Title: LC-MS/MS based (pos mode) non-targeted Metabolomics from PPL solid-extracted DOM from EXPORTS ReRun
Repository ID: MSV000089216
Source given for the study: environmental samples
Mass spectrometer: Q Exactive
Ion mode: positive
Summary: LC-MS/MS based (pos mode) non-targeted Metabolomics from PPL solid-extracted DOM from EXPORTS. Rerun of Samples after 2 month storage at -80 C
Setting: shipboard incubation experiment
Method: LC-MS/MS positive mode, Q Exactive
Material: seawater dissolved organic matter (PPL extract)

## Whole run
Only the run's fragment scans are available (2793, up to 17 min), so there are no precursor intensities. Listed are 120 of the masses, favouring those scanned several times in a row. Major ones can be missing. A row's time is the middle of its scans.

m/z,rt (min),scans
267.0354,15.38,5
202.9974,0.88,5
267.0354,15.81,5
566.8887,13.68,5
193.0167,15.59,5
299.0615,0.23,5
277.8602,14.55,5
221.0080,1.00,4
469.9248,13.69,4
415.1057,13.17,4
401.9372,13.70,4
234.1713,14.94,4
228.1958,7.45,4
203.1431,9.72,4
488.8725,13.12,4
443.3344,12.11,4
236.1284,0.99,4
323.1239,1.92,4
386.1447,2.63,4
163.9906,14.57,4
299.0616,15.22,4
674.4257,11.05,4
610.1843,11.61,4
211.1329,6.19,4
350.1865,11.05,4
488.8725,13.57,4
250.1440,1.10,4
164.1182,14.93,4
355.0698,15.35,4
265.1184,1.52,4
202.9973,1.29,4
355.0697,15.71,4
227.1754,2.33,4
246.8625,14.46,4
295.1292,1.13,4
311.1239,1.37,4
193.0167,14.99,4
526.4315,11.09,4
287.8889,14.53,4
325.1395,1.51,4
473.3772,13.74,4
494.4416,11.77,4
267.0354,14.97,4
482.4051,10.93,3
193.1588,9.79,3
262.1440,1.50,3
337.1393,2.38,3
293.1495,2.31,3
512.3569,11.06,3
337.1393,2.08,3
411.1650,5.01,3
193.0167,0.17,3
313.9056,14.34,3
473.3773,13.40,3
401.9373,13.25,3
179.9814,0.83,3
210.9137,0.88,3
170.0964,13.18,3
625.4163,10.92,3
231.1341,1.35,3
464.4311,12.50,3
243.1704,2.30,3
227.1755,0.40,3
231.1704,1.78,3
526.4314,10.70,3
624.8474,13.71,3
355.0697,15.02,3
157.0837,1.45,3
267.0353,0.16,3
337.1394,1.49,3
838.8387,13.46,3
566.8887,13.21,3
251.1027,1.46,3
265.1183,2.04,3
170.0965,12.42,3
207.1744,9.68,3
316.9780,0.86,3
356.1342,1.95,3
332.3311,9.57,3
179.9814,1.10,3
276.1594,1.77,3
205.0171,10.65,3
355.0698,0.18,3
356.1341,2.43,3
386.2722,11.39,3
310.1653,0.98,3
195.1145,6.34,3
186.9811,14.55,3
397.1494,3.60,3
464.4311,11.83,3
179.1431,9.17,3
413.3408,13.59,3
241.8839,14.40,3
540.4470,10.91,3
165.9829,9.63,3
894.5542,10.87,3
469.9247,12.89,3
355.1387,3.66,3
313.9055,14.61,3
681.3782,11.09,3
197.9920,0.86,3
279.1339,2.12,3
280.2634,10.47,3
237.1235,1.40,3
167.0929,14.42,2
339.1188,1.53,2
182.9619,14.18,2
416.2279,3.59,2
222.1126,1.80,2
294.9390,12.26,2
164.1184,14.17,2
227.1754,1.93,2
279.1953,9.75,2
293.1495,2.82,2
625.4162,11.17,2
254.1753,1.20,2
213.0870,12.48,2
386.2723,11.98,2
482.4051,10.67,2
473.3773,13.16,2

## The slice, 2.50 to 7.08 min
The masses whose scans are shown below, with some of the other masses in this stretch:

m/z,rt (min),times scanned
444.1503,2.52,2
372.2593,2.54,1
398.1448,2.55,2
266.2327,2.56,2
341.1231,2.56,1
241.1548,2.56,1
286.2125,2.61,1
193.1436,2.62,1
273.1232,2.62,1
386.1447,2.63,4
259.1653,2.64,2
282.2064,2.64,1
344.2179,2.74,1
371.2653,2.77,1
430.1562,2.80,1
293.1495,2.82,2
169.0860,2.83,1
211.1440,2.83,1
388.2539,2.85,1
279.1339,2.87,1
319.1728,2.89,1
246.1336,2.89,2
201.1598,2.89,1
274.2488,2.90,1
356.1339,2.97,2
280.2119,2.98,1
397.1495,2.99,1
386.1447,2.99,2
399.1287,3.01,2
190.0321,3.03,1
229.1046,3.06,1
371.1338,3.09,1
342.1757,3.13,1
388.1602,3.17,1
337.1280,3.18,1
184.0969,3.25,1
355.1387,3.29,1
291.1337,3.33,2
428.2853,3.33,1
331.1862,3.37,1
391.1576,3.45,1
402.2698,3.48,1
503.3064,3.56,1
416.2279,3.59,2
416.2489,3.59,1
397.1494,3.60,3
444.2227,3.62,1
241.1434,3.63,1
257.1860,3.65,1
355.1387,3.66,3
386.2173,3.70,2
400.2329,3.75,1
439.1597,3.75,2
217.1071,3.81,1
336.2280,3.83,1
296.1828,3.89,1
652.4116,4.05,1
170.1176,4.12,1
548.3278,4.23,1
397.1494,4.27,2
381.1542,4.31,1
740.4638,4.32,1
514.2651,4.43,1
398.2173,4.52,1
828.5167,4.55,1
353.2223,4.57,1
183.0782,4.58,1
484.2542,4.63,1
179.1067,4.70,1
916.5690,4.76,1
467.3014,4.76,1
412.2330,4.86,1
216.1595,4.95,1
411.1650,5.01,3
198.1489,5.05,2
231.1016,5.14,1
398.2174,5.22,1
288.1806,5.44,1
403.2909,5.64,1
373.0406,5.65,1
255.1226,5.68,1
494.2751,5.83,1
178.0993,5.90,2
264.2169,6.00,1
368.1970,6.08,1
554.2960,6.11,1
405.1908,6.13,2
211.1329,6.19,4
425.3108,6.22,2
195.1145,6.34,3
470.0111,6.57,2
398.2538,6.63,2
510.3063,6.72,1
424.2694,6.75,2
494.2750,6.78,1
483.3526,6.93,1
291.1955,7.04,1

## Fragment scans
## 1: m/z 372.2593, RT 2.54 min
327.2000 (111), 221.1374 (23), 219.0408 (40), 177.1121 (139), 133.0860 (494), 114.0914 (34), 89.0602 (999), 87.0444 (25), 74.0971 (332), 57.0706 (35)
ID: Composition C16H38NO8+; not identified further. (p = 0.99). Likely class: Organooxygen compounds.
Annotated peaks: 177.1121 C8H17O4+ | 133.0860 C6H13O3+ | 89.0602 C4H9O2+

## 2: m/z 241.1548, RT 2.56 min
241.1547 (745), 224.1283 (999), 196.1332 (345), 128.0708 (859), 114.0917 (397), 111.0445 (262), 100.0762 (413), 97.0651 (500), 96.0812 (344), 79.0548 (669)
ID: Composition C12H21N2O3+; not identified further. (p = 0.97).
Annotated peaks: 241.1547 precursor | 224.1283 C12H18NO3+ (loss of NH3) | 196.1332 C11H18NO2+ (loss of CH3NO) | 128.0708 C6H10NO2+ (loss of C6H11NO) | 114.0917 C6H12NO+ (loss of C6H9NO2) | 111.0445 C6H7O2+ (loss of C6H14N2O) | 100.0762 C5H10NO+ (loss of C7H11NO2) | 97.0651 C6H9O+ (loss of C6H12N2O2) | 96.0812 C6H10N+ (loss of C6H11NO3) | 79.0548 C6H7+ (loss of C6H14N2O3)

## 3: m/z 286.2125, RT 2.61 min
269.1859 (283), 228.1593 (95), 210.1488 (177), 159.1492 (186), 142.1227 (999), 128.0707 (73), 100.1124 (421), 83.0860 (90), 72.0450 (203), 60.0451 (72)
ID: Composition C14H28N3O3+; not identified further. (p = 0.98).
Annotated peaks: 269.1859 C14H25N2O3+ (loss of NH3) | 228.1593 C12H22NO3+ (loss of C2H6N2) | 210.1488 C12H20NO2+ (loss of C2H8N2O) | 159.1492 C8H19N2O+ (loss of C6H9NO2) | 142.1227 C8H16NO+ (loss of C6H12N2O2) | 128.0707 C6H10NO2+ (loss of C8H18N2O) | 100.1124 C6H14N+ (loss of C8H14N2O3) | 83.0860 C6H11+ | 72.0450 C3H6NO+ | 60.0451 C2H6NO+

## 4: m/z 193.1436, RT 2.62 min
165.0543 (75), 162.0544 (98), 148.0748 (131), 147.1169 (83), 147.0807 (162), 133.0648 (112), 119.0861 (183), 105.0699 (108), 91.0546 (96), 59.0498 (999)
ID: Ion C9H21O4+, likely [M+H]+ of C9H20O4; structure open. (p = 0.94). Likely class: Organooxygen compounds.
Possible structures for C9H20O4 [M+H]+ (probability): 2-[2-(2-hydroxypropoxy)propoxy]propan-1-ol, CC(O)COC(C)COC(C)CO (0.33) | 3-[3-(3-hydroxypropoxy)propoxy]propan-1-ol, OCCCOCCCOCCCO (0.07) | not listed (0.60)
Annotated peaks: 105.0699 C8H9+ | 91.0546 C7H7+ | 59.0498 C3H7O+ (loss of C6H14O3)

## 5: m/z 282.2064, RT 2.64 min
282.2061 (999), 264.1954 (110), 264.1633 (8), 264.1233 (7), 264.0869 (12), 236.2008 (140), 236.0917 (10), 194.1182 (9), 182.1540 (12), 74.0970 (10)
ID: Composition C16H28NO3+; not identified further. (p = 0.99).
Annotated peaks: 282.2061 precursor | 264.1954 C16H26NO2+ (loss of H2O) | 236.2008 C15H26NO+ (loss of CH2O2) | 194.1182 C11H16NO2+ (loss of C5H12O) | 182.1540 C11H20NO+ (loss of C5H8O2) | 74.0970 C4H12N+

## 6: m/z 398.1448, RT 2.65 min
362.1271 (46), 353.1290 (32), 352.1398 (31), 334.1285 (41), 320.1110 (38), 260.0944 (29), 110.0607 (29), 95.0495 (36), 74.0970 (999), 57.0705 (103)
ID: Ion formula probably C18H24NO9+. Another ion of the same compound would help confirm this. (p = 0.87).
Annotated peaks: 334.1285 C17H20NO6+ (loss of CH2O2 + H2O) | 74.0970 C4H12N+ | 57.0705 C4H9+

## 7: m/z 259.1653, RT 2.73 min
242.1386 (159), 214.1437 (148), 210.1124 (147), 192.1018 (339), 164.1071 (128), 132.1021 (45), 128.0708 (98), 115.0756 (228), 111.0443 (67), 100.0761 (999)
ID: Ion C12H23N2O4+, likely [M+H]+ of C12H22N2O4; structure open. (p = 0.81).
Annotated peaks: 242.1386 C12H20NO4+ (loss of NH3) | 214.1437 C11H20NO3+ (loss of CH3NO) | 210.1124 C11H16NO3+ | 192.1018 C11H14NO2+ | 164.1071 C10H14NO+ | 132.1021 C6H14NO2+ (loss of C6H9NO2) | 128.0708 C6H10NO2+ (loss of C6H13NO2) | 115.0756 C6H11O2+ (loss of C6H12N2O2) | 111.0443 C6H7O2+ (loss of C6H16N2O2) | 100.0761 C5H10NO+ (loss of C7H13NO3)

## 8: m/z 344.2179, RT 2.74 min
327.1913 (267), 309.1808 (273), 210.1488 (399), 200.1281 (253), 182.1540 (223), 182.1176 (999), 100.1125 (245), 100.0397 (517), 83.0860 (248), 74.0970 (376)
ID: Ion C16H30N3O5+, likely [M+H]+ of C16H29N3O5; structure open. (p = 0.94).
Annotated peaks: 327.1913 C16H27N2O5+ (loss of NH3) | 309.1808 C16H25N2O4+ (loss of H2O + NH3) | 210.1488 C12H20NO2+ (loss of C4H10N2O3) | 200.1281 C10H18NO3+ (loss of C6H12N2O2) | 182.1540 C11H20NO+ (loss of C5H10N2O4) | 182.1176 C10H16NO2+ (loss of C6H14N2O3) | 100.1125 C6H14N+ | 100.0397 C4H6NO2+ | 83.0860 C6H11+ | 74.0970 C4H12N+

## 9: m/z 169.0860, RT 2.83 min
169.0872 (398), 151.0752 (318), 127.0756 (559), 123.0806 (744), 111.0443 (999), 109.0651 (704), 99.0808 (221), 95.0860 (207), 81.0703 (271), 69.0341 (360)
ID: Composition C9H13O3+; not identified further. (p = 1.00).
Possible structures for C9H12O3 [M+H]+ (probability): 3-methyl-2-(3-oxobutyl)-2H-furan-5-one, CC(=O)CCC1OC(=O)C=C1C (0.18) | Epoxyoxophorone, CC1(C)CC(=O)C2OC2(C)C1=O (0.04) | 2-(3-oxobutyl)cyclopentane-1,3-dione, CC(=O)CCC1C(=O)CCC1=O (0.03) | CC(=O)CCC1=C(C)COC1=O (in silico) (0.03) | not listed (0.72)
Annotated peaks: 169.0872 precursor | 151.0752 C9H11O2+ (loss of H2O) | 127.0756 C7H11O2+ (loss of C2H2O) | 123.0806 C8H11O+ (loss of CH2O2) | 111.0443 C6H7O2+ (loss of C3H6O) | 109.0651 C7H9O+ (loss of C2H4O2) | 99.0808 C6H11O+ (loss of C3H2O2) | 95.0860 C7H11+ (loss of C2H2O3) | 81.0703 C6H9+ (loss of C3H4O3) | 69.0341 C4H5O+ (loss of C5H8O2)

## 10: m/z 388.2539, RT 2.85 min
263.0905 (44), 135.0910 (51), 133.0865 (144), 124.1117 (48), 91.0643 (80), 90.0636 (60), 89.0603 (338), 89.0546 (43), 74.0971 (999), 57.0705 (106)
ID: Composition C16H38NO9+; not identified further. (p = 0.91). Likely class: Organooxygen compounds.
Annotated peaks: 133.0865 C6H13O3+ | 89.0603 C4H9O2+ | 57.0705 C4H9+

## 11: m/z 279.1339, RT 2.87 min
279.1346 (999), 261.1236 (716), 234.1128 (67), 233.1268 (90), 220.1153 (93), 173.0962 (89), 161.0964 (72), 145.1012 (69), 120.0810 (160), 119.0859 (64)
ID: Ion formula probably C14H19N2O4+. (p = 0.82).
Annotated peaks: 279.1346 precursor | 261.1236 C14H17N2O3+ (loss of H2O) | 234.1128 C13H16NO3+ (loss of CH3NO) | 173.0962 C12H13O+ (loss of C2H6N2O3) | 161.0964 C11H13O+ (loss of C3H6N2O3) | 145.1012 C11H13+ (loss of C3H6N2O4) | 120.0810 C8H10N+ (loss of C6H9NO4) | 119.0859 C9H11+ (loss of C5H8N2O4)

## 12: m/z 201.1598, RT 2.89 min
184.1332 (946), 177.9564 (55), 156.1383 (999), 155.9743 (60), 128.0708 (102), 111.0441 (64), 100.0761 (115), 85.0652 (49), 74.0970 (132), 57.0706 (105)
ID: Composition C10H21N2O2+; not identified further. (p = 1.00). Likely class: Fatty Acyls.
Annotated peaks: 184.1332 C10H18NO2+ (loss of NH3) | 156.1383 C9H18NO+ (loss of CH3NO) | 128.0708 C6H10NO2+ (loss of C4H11N) | 100.0761 C5H10NO+ (loss of C5H11NO) | 85.0652 C5H9O+ (loss of C5H12N2O) | 74.0970 C4H12N+ (loss of C6H9NO2) | 57.0706 C4H9+ (loss of C6H12N2O2)

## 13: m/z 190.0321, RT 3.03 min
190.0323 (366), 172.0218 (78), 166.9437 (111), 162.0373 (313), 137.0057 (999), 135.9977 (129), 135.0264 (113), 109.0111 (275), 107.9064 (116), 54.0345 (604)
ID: Composition C10H8NOS+; not identified further. (p = 1.00).
Annotated peaks: 190.0323 precursor | 172.0218 C10H6NS+ (loss of H2O) | 162.0373 C9H8NS+ (loss of CO) | 137.0057 C7H5OS+ (loss of C3H3N) | 135.9977 C7H4OS+• | 135.0264 C8H7S+ (loss of C2HNO) | 109.0111 C6H5S+ (loss of C4H3NO) | 54.0345 C3H4N+ (loss of C7H4OS)

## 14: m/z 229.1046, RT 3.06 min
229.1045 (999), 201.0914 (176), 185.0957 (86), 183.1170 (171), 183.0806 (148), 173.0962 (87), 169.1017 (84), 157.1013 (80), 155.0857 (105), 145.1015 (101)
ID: Small ions: 169.1017 C13H13+, 157.1013 C12H13+, 155.0857 C12H11+, 145.1015 C11H13+. No formula scored well. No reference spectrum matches.

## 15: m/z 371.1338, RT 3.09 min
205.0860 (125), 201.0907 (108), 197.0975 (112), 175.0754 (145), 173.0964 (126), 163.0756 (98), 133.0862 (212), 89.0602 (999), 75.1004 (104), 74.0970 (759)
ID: Ion C17H23O9+, likely [M+H]+ of C17H22O9; structure open. (p = 0.92).
Annotated peaks: 205.0860 C12H13O3+ (loss of C5H10O6) | 201.0907 C13H13O2+ (loss of C4H10O7) | 197.0975 C14H13O+ | 175.0754 C11H11O2+ (loss of C6H12O7) | 173.0964 C12H13O+ (loss of C5H10O8) | 163.0756 C10H11O2+ | 133.0862 C6H13O3+ | 89.0602 C4H9O2+

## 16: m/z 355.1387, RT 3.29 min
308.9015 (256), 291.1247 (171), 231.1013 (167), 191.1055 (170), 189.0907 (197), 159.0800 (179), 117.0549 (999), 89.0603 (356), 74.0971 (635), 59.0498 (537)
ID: Composition C17H23O8+; not identified further. Another ion of the same compound would help confirm this. (p = 0.91).
Annotated peaks: 231.1013 C14H15O3+ (loss of C3H8O5) | 189.0907 C12H13O2+ (loss of C5H10O6) | 159.0800 C11H11O+ (loss of C6H12O7) | 117.0549 C5H9O3+ | 89.0603 C4H9O2+ | 59.0498 C3H7O+

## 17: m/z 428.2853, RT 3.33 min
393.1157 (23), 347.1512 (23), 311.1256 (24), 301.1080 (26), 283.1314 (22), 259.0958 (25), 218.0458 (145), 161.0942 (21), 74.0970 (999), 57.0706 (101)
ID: Small ions: 74.0970 C4H12N+. Ranked ion formulas (unconfirmed): C19H42NO9+, score 0.42. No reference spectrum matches.

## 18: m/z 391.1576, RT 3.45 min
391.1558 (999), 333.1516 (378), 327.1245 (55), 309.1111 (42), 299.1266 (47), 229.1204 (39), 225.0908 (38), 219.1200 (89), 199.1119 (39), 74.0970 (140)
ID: Small ions: 74.0970 C4H12N+. No formula scored well. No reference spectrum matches.

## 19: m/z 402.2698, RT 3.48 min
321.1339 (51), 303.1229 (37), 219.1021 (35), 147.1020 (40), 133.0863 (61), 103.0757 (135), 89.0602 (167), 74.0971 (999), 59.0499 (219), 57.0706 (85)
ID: Composition C17H40NO9+; not identified further. (p = 0.97). Likely class: Organooxygen compounds.
Annotated peaks: 133.0863 C6H13O3+ | 103.0757 C5H11O2+ | 89.0602 C4H9O2+ | 59.0499 C3H7O+ | 57.0706 C4H9+

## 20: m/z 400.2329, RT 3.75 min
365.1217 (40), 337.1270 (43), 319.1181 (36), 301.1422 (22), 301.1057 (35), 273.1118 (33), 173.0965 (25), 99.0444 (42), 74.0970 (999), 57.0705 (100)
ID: Small ions: 74.0970 C4H12N+. Ranked ion formulas (unconfirmed): C20H34NO7+, score 0.27. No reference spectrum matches.

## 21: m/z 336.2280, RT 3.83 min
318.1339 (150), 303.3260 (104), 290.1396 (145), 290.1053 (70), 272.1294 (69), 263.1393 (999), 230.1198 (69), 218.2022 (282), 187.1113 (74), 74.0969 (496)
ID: Composition C18H30N3O3+; not identified further. Another ion of the same compound would help confirm this. (p = 0.91).
Annotated peaks: 263.1393 C14H19N2O3+ (loss of C4H11N) | 187.1113 C13H15O+ (loss of C5H15N3O2) | 74.0969 C4H12N+

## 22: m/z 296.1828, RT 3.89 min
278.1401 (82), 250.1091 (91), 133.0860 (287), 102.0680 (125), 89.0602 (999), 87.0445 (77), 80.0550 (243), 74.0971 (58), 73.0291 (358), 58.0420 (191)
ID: Small ions: 133.0860 C6H13O3+, 89.0602 C4H9O2+, 87.0445 C4H7O2+. Commonly read as 133.0860 (polyethylene glycol unit), 89.0602 (polyethylene glycol unit), though other structures fit. No formula scored well. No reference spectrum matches.

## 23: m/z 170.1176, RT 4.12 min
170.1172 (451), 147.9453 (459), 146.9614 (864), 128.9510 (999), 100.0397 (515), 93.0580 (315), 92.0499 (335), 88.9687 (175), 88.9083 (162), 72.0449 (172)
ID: Composition C9H16NO2+; not identified further.

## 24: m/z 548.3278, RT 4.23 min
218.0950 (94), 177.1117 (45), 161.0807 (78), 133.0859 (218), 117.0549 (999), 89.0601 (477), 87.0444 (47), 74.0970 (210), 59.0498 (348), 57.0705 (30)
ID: Composition C23H50NO13+; not identified further. (p = 1.00). Likely class: Carboxylic acids and derivatives.
Annotated peaks: 177.1117 C8H17O4+ | 161.0807 C7H13O4+ | 133.0859 C6H13O3+ | 117.0549 C5H9O3+ | 89.0601 C4H9O2+ | 87.0444 C4H7O2+ | 59.0498 C3H7O+

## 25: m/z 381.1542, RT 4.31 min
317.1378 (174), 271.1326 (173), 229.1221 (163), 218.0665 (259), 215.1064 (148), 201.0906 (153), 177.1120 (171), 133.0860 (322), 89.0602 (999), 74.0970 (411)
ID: Ion C19H25O8+, likely [M+H]+ of C19H24O8; structure open. (p = 0.96).
Annotated peaks: 271.1326 C17H19O3+ (loss of C2H6O5) | 229.1221 C15H17O2+ (loss of C4H8O6) | 215.1064 C14H15O2+ (loss of C5H10O6) | 201.0906 C13H13O2+ (loss of C6H12O6) | 177.1120 C8H17O4+ | 133.0860 C6H13O3+ | 89.0602 C4H9O2+

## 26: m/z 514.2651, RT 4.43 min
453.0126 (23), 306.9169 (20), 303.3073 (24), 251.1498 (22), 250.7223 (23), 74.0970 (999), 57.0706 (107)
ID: Small ions: 74.0970 C4H12N+. Ranked ion formulas (unconfirmed): C25H40NO10+, score 0.35. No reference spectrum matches.

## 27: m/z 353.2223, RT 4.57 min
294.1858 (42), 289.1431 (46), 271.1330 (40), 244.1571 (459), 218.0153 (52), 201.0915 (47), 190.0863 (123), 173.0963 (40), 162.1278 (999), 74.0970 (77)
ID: Ion formula probably C22H29N2O2+. (p = 0.80).
Annotated peaks: 294.1858 C20H24NO+ (loss of C2H5NO) | 244.1571 C15H20N2O+• | 201.0915 C13H13O2+ (loss of C9H16N2) | 190.0863 C11H12NO2+ (loss of C11H17N) | 173.0963 C12H13O+ (loss of C10H16N2O) | 162.1278 C11H16N+ (loss of C11H13NO2) | 74.0970 C4H12N+

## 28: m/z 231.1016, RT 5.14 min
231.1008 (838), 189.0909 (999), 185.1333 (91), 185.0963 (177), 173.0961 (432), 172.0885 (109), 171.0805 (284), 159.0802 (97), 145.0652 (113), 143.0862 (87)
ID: Composition C14H15O3+; not identified further. (p = 1.00).
Annotated peaks: 231.1008 precursor | 189.0909 C12H13O2+ (loss of C2H2O) | 185.0963 C13H13O+ (loss of CH2O2) | 173.0961 C12H13O+ (loss of C2H2O2) | 172.0885 C12H12O+• | 171.0805 C12H11O+ (loss of C2H4O2) | 159.0802 C11H11O+ (loss of C3H4O2) | 145.0652 C10H9O+ (loss of C4H6O2) | 143.0862 C11H11+ (loss of C3H4O3)

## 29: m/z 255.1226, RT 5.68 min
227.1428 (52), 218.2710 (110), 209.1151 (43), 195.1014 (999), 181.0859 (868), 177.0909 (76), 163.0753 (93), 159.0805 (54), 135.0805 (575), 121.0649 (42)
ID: Ion C13H19O5+, likely [M+H]+ of C13H18O5; structure open. (p = 0.90).
Annotated peaks: 195.1014 C11H15O3+ (loss of C2H4O2) | 181.0859 C10H13O3+ (loss of C3H6O2) | 177.0909 C11H13O2+ (loss of C2H6O3) | 163.0753 C10H11O2+ (loss of C3H8O3) | 159.0805 C11H11O+ | 135.0805 C9H11O+ (loss of C4H8O4) | 121.0649 C8H9O+ (loss of C5H10O4)

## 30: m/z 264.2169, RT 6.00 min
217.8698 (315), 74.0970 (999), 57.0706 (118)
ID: Composition C13H30NO4+; not identified further. (p = 0.93).
Possible structures for C13H26O4 [M+NH4]+ (probability): decyl 2,3-dihydroxypropanoate, CCCCCCCCCCOC(=O)C(O)CO (0.07) | 8-methylnonyl 2,3-dihydroxypropanoate, CC(C)CCCCCCCOC(=O)C(O)CO (0.03) | not listed (0.90)
Annotated peaks: 74.0970 C4H12N+ (loss of C9H18O4) | 57.0706 C4H9+

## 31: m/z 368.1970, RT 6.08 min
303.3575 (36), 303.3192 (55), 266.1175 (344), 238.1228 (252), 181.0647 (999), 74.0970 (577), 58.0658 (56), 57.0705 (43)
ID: Ion formula probably C21H26N3O3+. (p = 0.80).
Annotated peaks: 266.1175 C17H16NO2+ (loss of C4H10N2O) | 238.1228 C16H16NO+ (loss of C5H10N2O2) | 181.0647 C13H9O+ (loss of C8H17N3O2) | 74.0970 C4H12N+ | 58.0658 C3H8N+ | 57.0705 C4H9+

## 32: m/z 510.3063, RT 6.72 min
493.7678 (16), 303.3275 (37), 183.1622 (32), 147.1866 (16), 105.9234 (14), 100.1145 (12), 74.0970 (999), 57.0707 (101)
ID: Small ions: 74.0970 C4H12N+. Ranked ion formulas (unconfirmed): C27H44NO8+, score 0.40. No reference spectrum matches.

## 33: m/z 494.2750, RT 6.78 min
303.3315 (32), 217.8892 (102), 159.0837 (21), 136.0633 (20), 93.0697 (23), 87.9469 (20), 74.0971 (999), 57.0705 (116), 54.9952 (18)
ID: Ion C26H40NO8+, likely [2M+NH4]+ of C13H18O4; structure open. Another ion of the same compound would help confirm this. (p = 0.91).
Annotated peaks: 74.0971 C4H12N+ | 57.0705 C4H9+

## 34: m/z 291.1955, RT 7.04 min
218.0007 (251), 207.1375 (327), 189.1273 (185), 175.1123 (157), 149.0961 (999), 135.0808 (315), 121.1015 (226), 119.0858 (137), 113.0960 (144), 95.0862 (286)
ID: Composition C18H27O3+; not identified further. (p = 1.00).
Annotated peaks: 207.1375 C13H19O2+ (loss of C5H8O) | 189.1273 C13H17O+ (loss of C5H10O2) | 175.1123 C12H15O+ (loss of C6H12O2) | 149.0961 C10H13O+ (loss of C8H14O2) | 135.0808 C9H11O+ (loss of C9H16O2) | 121.1015 C9H13+ (loss of C9H14O3) | 119.0858 C9H11+ (loss of C9H16O3) | 113.0960 C7H13O+ (loss of C11H14O2) | 95.0862 C7H11+ (loss of C11H16O3)

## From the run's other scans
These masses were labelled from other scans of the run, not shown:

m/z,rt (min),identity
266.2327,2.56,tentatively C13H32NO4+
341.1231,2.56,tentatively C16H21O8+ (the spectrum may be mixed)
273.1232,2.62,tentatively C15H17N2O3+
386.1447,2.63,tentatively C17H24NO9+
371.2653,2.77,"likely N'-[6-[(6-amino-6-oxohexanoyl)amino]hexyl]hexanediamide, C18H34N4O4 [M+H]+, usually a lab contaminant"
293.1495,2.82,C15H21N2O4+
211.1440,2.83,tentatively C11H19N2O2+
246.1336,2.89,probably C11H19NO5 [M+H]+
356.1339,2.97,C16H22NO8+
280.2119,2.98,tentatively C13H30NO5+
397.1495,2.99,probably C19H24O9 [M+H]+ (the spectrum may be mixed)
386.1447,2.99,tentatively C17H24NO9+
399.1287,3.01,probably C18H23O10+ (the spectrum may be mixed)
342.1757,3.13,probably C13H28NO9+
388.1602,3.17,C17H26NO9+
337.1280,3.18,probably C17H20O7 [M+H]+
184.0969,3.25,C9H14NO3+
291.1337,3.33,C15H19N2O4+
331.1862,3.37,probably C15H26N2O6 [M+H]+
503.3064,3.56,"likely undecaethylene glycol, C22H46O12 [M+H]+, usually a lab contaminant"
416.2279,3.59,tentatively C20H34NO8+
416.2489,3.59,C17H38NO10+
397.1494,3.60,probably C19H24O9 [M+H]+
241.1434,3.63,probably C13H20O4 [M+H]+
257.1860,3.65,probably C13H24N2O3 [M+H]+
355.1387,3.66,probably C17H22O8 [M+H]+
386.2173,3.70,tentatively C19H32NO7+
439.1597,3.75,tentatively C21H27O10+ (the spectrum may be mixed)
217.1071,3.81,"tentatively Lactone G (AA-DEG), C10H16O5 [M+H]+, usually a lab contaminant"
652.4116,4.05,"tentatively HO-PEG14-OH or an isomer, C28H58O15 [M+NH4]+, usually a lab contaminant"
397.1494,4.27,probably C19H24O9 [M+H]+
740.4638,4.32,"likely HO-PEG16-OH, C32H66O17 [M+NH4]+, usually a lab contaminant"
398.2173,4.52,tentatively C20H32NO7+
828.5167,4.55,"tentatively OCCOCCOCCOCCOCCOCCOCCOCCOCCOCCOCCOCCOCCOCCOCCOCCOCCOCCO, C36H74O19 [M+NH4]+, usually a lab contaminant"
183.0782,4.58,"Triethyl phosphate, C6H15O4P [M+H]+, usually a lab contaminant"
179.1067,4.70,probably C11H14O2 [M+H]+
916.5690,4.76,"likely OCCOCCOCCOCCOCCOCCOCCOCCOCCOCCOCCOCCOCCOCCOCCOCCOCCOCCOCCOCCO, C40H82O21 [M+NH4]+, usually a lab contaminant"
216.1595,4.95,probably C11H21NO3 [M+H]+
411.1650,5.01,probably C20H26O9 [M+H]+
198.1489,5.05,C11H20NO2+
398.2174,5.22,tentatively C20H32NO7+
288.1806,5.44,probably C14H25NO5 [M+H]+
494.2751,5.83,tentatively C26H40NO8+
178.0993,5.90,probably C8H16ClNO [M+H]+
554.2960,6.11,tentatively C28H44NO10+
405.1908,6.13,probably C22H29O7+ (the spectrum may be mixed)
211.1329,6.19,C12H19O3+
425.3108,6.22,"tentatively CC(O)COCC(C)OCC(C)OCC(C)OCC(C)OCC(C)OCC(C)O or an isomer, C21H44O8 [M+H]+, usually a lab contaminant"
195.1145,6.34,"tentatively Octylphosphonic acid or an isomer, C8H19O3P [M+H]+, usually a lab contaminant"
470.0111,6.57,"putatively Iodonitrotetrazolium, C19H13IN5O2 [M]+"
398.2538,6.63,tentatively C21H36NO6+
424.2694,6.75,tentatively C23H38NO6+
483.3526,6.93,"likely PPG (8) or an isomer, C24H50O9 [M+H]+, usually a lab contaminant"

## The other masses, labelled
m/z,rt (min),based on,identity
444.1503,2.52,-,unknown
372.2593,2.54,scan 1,"C16H38NO8+, in a PEG-type series, so probably a contaminant"
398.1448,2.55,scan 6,tentatively C18H24NO9+
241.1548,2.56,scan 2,C12H21N2O3+
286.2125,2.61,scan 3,C14H28N3O3+
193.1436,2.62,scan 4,probably C9H20O4 [M+H]+
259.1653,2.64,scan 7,probably C12H22N2O4 [M+H]+
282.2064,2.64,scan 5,C16H28NO3+
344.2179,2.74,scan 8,probably C16H29N3O5 [M+H]+
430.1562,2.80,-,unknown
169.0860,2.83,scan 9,C9H13O3+
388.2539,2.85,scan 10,C16H38NO9+
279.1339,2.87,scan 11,tentatively C14H19N2O4+
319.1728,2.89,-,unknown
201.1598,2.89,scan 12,C10H21N2O2+
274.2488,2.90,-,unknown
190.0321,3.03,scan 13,C10H8NOS+
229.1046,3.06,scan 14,unknown
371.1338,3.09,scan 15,probably C17H22O9 [M+H]+
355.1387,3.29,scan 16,probably C17H23O8+
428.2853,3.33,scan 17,unknown
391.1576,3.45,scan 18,unknown
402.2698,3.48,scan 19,C17H40NO9+
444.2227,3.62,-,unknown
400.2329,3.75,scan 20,unknown
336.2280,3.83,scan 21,probably C18H30N3O3+
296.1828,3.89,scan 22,unknown
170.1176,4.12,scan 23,probably C9H16NO2+
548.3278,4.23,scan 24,C23H50NO13+
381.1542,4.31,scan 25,probably C19H24O8 [M+H]+
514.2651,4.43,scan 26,unknown
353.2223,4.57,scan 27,tentatively C22H29N2O2+
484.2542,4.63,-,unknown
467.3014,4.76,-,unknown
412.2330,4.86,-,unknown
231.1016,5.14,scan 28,C14H15O3+
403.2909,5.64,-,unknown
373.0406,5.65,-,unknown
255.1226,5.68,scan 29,probably C13H18O5 [M+H]+
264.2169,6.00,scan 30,C13H30NO4+
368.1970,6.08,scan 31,tentatively C21H26N3O3+
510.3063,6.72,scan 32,unknown
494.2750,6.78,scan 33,probably C13H18O4 [2M+NH4]+
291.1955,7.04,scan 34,C18H27O3+